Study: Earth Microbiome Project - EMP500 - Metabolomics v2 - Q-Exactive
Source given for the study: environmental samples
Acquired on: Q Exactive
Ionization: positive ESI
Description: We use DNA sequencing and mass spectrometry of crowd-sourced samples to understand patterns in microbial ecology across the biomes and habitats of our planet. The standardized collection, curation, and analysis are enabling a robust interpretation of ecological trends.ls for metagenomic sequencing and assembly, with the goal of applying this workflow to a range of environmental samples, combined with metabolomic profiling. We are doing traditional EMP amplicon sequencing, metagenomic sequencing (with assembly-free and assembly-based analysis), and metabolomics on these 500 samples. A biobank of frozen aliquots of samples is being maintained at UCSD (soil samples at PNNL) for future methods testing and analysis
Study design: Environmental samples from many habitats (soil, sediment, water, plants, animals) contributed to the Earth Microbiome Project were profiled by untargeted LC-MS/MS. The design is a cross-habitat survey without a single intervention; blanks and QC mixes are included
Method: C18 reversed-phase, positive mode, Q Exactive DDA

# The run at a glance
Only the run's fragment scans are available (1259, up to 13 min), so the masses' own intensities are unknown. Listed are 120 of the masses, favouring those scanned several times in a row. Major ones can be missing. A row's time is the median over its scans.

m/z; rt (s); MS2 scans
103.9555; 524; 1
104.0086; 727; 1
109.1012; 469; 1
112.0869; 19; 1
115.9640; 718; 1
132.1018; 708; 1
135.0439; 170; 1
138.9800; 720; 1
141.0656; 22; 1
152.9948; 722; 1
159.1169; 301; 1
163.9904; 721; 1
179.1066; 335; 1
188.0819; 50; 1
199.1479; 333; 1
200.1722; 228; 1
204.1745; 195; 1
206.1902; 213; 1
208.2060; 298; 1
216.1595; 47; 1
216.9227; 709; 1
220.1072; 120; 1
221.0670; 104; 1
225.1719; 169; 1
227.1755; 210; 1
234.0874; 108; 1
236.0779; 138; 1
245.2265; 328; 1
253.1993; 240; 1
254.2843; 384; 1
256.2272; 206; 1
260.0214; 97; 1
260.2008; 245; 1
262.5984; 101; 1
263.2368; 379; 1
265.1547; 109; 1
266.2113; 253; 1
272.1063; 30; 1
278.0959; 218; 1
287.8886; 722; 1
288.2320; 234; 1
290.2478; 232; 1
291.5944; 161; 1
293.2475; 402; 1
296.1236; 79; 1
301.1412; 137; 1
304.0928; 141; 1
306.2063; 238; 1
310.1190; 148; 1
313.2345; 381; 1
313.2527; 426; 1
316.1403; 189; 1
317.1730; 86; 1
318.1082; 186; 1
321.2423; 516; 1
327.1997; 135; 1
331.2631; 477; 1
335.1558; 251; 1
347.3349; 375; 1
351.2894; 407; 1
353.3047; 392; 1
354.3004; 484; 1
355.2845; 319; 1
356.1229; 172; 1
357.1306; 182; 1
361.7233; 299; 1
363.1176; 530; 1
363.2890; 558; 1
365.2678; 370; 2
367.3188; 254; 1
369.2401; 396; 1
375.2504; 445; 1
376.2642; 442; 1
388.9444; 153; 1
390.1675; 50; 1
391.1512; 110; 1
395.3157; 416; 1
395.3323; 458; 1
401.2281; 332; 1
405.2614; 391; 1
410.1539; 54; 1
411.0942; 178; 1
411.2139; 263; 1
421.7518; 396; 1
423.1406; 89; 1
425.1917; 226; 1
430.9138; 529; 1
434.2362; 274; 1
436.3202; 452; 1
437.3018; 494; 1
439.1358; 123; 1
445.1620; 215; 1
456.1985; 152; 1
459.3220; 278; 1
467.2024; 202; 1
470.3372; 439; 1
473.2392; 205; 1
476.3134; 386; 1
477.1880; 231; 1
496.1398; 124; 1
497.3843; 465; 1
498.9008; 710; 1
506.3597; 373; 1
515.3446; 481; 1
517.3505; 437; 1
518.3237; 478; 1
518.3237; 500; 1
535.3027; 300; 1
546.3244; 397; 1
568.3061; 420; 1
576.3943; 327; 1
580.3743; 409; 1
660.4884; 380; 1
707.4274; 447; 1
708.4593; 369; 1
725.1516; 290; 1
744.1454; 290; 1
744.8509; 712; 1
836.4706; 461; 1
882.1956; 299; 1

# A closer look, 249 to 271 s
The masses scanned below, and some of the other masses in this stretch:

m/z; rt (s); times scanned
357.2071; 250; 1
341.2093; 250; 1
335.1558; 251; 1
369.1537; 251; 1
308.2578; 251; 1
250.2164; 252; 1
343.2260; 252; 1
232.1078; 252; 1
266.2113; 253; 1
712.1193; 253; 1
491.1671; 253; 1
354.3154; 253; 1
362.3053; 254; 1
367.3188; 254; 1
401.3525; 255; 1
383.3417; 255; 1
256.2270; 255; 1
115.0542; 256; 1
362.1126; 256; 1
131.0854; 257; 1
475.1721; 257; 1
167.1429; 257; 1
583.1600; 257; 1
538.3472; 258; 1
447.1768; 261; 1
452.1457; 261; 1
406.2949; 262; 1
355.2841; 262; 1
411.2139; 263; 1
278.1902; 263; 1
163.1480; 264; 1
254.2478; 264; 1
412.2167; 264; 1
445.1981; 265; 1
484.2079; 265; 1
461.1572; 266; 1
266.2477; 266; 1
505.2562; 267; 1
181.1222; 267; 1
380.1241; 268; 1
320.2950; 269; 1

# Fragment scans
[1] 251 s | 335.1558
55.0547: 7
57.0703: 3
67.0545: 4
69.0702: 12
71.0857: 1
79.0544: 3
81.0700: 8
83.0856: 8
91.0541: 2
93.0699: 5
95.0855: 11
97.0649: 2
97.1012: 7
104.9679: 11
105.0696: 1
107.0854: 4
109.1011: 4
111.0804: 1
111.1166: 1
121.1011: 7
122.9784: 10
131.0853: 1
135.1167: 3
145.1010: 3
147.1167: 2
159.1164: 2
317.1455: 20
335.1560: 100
Neutral losses: H2O to 317.1455. Ranked ion formulas (unconfirmed): C21H20FN2O+ 0.77; C12H23N4O7+ 0.20. Top candidate: [M+H]+ of C21H19FN2O. If C21H20FN2O+: assigned ions: 317.1455 C21H18FN2+, 159.1164 C12H15+, 147.1167 C11H15+, 145.1010 C11H13+, 135.1167 C10H15+, 131.0853 C10H11+, 121.1011 C9H13+, 111.0804 C7H11O+, 109.1011 C8H13+, 107.0854 C8H11+, 105.0696 C8H9+, 97.1012 C7H13+, 97.0649 C6H9O+, 95.0855 C7H11+, 93.0699 C7H9+, 91.0541 C7H7+, 83.0856 C6H11+, 81.0700 C6H9+, 71.0857 C5H11+, 69.0702 C5H9+, 67.0545 C5H7+, 57.0703 C4H9+, 55.0547 C4H7+.

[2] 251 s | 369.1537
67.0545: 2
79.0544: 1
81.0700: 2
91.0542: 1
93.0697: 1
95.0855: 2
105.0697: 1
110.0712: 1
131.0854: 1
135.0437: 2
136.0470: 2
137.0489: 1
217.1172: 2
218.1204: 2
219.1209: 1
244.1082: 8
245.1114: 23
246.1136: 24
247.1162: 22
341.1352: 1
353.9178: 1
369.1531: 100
Fragments with one fitting formula: 110.0712 C5H8N3+, 105.0697 C8H9+, 95.0855 C7H11+, 93.0697 C7H9+, 91.0542 C7H7+, 81.0700 C6H9+, 79.0544 C6H7+, 67.0545 C5H7+.

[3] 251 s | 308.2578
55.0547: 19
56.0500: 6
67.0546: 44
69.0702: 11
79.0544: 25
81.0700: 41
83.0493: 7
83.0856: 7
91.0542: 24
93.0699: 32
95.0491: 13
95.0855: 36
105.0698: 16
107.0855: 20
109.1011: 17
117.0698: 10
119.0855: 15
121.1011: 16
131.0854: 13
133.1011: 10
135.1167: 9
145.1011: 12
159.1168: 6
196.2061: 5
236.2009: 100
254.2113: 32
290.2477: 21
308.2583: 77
Ion formula probably C19H34NO2+. (p = 0.68).
Fragment ions: 308.2583: C19H34NO2+ precursor; 290.2477: C19H32NO+ (loss of H2O); 254.2113: C15H28NO2+ (loss of C4H6); 236.2009: C15H26NO+ (loss of C4H8O); 196.2061: C13H26N+ (loss of C6H8O2); 159.1168: C12H15+; 145.1011: C11H13+; 135.1167: C10H15+ (loss of C9H19NO2); 133.1011: C10H13+ (loss of C9H21NO2); 131.0854: C10H11+; 121.1011: C9H13+ (loss of C10H21NO2); 119.0855: C9H11+ (loss of C10H23NO2); 117.0698: C9H9+; 109.1011: C8H13+ (loss of C11H21NO2); 107.0855: C8H11+; 105.0698: C8H9+; 95.0855: C7H11+; 95.0491: C6H7O+; 93.0699: C7H9+; 91.0542: C7H7+; 83.0856: C6H11+; 83.0493: C5H7O+; 81.0700: C6H9+; 79.0544: C6H7+; 69.0702: C5H9+; 67.0546: C5H7+; 56.0500: C3H6N+; 55.0547: C4H7+

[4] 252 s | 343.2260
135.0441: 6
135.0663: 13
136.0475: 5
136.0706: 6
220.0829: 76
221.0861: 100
Likely siloxane background ion. (p = 0.95)

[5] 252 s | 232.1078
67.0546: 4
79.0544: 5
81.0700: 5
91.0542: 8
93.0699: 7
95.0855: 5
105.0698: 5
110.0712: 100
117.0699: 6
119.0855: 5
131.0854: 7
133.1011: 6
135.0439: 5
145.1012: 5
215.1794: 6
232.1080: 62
Ion formula probably C12H14N3O2+. The call may need more than this one scan. (p = 0.82).
Fragment ions: 232.1080: C12H14N3O2+ precursor; 145.1012: C11H13+ (loss of CHN3O2); 135.0439: C8H7O2+ (loss of C4H7N3); 133.1011: C10H13+ (loss of C2HN3O2); 131.0854: C10H11+ (loss of C2H3N3O2); 119.0855: C9H11+ (loss of C3H3N3O2); 117.0699: C9H9+ (loss of C3H5N3O2); 110.0712: C5H8N3+ (loss of C7H6O2); 105.0698: C8H9+ (loss of C4H5N3O2); 95.0855: C7H11+ (loss of C5H3N3O2); 93.0699: C7H9+ (loss of C5H5N3O2); 91.0542: C7H7+ (loss of C5H7N3O2); 81.0700: C6H9+ (loss of C6H5N3O2); 79.0544: C6H7+ (loss of C6H7N3O2); 67.0546: C5H7+ (loss of C7H7N3O2)
Possible structures for C12H13N3O2 [M+H]+ (probability): Preclathridine A, Cn1cc(Cc2ccc3c(c2)OCO3)nc1N 28%; 4-(1,3-benzodioxol-5-ylmethyl)-5-methyl-1H-imidazol-2-amine, Cc1[nH]c(N)nc1Cc1ccc2c(c1)OCO2 17%; not listed 55%

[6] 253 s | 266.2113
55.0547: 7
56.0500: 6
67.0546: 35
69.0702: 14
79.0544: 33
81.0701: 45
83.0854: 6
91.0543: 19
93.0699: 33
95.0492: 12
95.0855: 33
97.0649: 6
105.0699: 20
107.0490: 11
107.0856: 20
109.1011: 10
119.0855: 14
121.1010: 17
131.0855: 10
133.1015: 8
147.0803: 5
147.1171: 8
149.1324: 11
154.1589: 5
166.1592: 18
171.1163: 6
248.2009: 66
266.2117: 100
Level 3: related to the [M+H]+ ion of rosiptor, C=C1CCC2C(CN)C(C3(C)CCC(O)CC3CO)CCC12C, with -C4H8 (-56.0626 Da). So [M+H]+ of C16H27NO2. The scaffold is a hypothesis.
Fragment ions: 266.2117: C16H28NO2+ precursor; 248.2009: C16H26NO+ (loss of H2O); 149.1324: C11H17+ (loss of C5H11NO2); 147.1171: C11H15+ (loss of C5H13NO2); 133.1015: C10H13+ (loss of C6H15NO2); 131.0855: C10H11+; 121.1010: C9H13+ (loss of C7H15NO2); 119.0855: C9H11+ (loss of C7H17NO2); 109.1011: C8H13+ (loss of C8H15NO2); 107.0856: C8H11+ (loss of C8H17NO2); 107.0490: C7H7O+ (loss of C9H21NO); 105.0699: C8H9+ (loss of C8H19NO2); 95.0855: C7H11+ (loss of C9H17NO2); 95.0492: C6H7O+ (loss of C10H21NO); 93.0699: C7H9+ (loss of C9H19NO2); 91.0543: C7H7+ (loss of C9H21NO2); 83.0854: C6H11+ (loss of C10H17NO2); 81.0701: C6H9+ (loss of C10H19NO2); 79.0544: C6H7+ (loss of C10H21NO2); 69.0702: C5H9+ (loss of C11H19NO2); 67.0546: C5H7+ (loss of C11H21NO2); 55.0547: C4H7+

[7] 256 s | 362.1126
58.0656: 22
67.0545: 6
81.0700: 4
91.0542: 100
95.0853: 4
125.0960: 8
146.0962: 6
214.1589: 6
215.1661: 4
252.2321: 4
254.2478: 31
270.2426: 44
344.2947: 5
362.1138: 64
Fragments with one fitting formula: 146.0962 C10H12N+, 125.0960 C8H13O+, 91.0542 C7H7+, 67.0545 C5H7+, 58.0656 C3H8N+. Commonly read as 91.0542 (benzyl or tropylium), though other structures fit.

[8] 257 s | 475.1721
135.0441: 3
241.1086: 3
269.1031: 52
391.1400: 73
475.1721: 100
Unknown.

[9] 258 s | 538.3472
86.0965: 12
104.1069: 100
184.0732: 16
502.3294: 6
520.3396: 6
Fragments with one fitting formula: 104.1069 C5H14NO+, 86.0965 C5H12N+. Commonly read as 104.1069 (choline), though other structures fit.

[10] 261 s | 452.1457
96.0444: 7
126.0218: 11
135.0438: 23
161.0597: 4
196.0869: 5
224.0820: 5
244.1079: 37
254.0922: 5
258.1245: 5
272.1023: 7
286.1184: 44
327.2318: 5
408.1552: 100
Neutral losses: CO2 to 408.1552. Fragments with one fitting formula: 96.0444 C5H6NO+. Ranked ion formulas (unconfirmed): C23H22N3O7+ 0.35.

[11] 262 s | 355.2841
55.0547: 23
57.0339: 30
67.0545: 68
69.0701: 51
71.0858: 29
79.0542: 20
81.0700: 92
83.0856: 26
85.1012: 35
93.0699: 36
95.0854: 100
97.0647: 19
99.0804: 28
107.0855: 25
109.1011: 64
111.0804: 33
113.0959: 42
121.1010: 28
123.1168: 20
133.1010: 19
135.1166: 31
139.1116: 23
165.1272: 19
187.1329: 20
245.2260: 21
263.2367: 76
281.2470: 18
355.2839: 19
C21H39O4+; most likely C21H38O4 as [M+H]+. No structure assigned. (p = 0.93).
Fragment ions: 355.2839: C21H39O4+ precursor; 281.2470: C18H33O2+ (loss of C3H6O2); 263.2367: C18H31O+ (loss of C3H8O3); 245.2260: C18H29+; 187.1329: C10H19O3+ (loss of C11H20O); 165.1272: C11H17O+ (loss of C10H22O3); 139.1116: C9H15O+; 135.1166: C10H15+; 133.1010: C10H13+; 123.1168: C9H15+; 121.1010: C9H13+; 113.0959: C7H13O+; 111.0804: C7H11O+; 109.1011: C8H13+; 107.0855: C8H11+; 99.0804: C6H11O+; 97.0647: C6H9O+; 95.0854: C7H11+; 93.0699: C7H9+; 85.1012: C6H13+; 83.0856: C6H11+; 81.0700: C6H9+; 79.0542: C6H7+; 71.0858: C5H11+; 69.0701: C5H9+; 67.0545: C5H7+; 57.0339: C3H5O+; 55.0547: C4H7+

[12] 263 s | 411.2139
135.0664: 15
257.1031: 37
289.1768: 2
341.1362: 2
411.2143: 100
Ranked ion formulas (unconfirmed): C21H27N6O3+ 0.59. Top candidate: [M+H]+ of C21H26N6O3. If C21H27N6O3+: assigned ions: 341.1362 C16H17N6O3+, 289.1768 C14H21N6O+, 257.1031 C13H13N4O2+, 135.0664 C6H7N4+.

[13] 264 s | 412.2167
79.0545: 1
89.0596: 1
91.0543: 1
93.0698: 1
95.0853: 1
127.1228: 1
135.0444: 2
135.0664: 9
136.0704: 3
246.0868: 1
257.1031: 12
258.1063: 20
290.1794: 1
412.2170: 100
Fragments with one fitting formula: 135.0664 C6H7N4+, 95.0853 C7H11+, 91.0543 C7H7+.

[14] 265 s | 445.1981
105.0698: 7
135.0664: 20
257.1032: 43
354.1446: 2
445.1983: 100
Fragments with one fitting formula: 135.0664 C6H7N4+, 105.0698 C8H9+. Ranked ion formulas (unconfirmed): C24H25N6O3+ 0.22.

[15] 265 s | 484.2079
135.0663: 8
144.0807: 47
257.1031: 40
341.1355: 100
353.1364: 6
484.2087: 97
Fragments with one fitting formula: 144.0807 C10H10N+, 135.0663 C6H7N4+.

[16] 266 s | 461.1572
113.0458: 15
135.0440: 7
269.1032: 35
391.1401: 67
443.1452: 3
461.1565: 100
Unknown.

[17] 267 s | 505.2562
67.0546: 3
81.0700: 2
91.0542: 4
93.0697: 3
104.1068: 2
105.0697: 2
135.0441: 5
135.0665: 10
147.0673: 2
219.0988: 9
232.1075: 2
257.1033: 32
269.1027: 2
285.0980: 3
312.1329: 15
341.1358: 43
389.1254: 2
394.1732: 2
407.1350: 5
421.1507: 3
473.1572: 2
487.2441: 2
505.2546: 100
Fragments with one fitting formula: 135.0665 C6H7N4+, 105.0697 C8H9+, 93.0697 C7H9+, 91.0542 C7H7+, 67.0546 C5H7+. Ranked ion formulas (unconfirmed): C27H33N6O4+ 0.17.

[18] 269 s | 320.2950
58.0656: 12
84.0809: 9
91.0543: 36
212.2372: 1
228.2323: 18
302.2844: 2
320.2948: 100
C21H38NO+; most likely C21H38NO as [M]+. No structure assigned. (p = 0.93). Likely class: Benzene and substituted derivatives.
Fragment ions: 320.2948: C21H38NO+ precursor; 302.2844: C21H36N+ (loss of H2O); 228.2323: C14H30NO+ (loss of C7H8); 212.2372: C14H30N+ (loss of C7H8O); 91.0543: C7H7+; 84.0809: C5H10N+; 58.0656: C3H8N+

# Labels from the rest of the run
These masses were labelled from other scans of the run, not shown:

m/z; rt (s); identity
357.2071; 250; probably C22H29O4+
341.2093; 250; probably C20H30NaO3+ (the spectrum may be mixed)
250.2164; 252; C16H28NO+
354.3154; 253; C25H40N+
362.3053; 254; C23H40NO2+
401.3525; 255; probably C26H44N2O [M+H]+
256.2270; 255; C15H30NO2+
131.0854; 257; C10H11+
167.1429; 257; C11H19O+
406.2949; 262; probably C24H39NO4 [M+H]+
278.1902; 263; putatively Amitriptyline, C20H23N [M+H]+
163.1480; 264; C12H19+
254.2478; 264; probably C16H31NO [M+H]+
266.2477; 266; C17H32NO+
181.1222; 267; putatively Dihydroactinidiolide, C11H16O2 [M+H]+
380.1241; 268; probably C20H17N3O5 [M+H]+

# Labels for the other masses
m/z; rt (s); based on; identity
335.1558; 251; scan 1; unknown
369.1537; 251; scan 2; unknown
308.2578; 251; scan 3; tentatively C19H34NO2+
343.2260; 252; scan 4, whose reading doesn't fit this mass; unknown
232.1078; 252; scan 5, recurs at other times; tentatively C12H14N3O2+ (perhaps background, or a peak's tail)
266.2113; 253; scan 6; probably C16H27NO2 [M+H]+
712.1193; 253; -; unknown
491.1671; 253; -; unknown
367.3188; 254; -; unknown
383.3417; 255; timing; probably [M+H-H2O]+ of the molecule that gives 401.3525 (C26H44N2O)
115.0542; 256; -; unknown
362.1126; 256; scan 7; unknown
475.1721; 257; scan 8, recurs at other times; unknown (perhaps background, or a peak's tail)
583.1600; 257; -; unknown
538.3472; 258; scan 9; unknown
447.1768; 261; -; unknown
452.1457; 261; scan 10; unknown
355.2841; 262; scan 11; probably C21H38O4 [M+H]+
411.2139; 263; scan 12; unknown
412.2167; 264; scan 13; unknown
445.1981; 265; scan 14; unknown
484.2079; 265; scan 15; unknown
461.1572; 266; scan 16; unknown
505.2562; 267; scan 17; unknown
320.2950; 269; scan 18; probably C21H38NO [M]+

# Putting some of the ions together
- At 255 s, 2 masses probably come from one molecule, C26H44N2O: 401.3525 [M+H]+ and 383.3417 [M+H-H2O]+.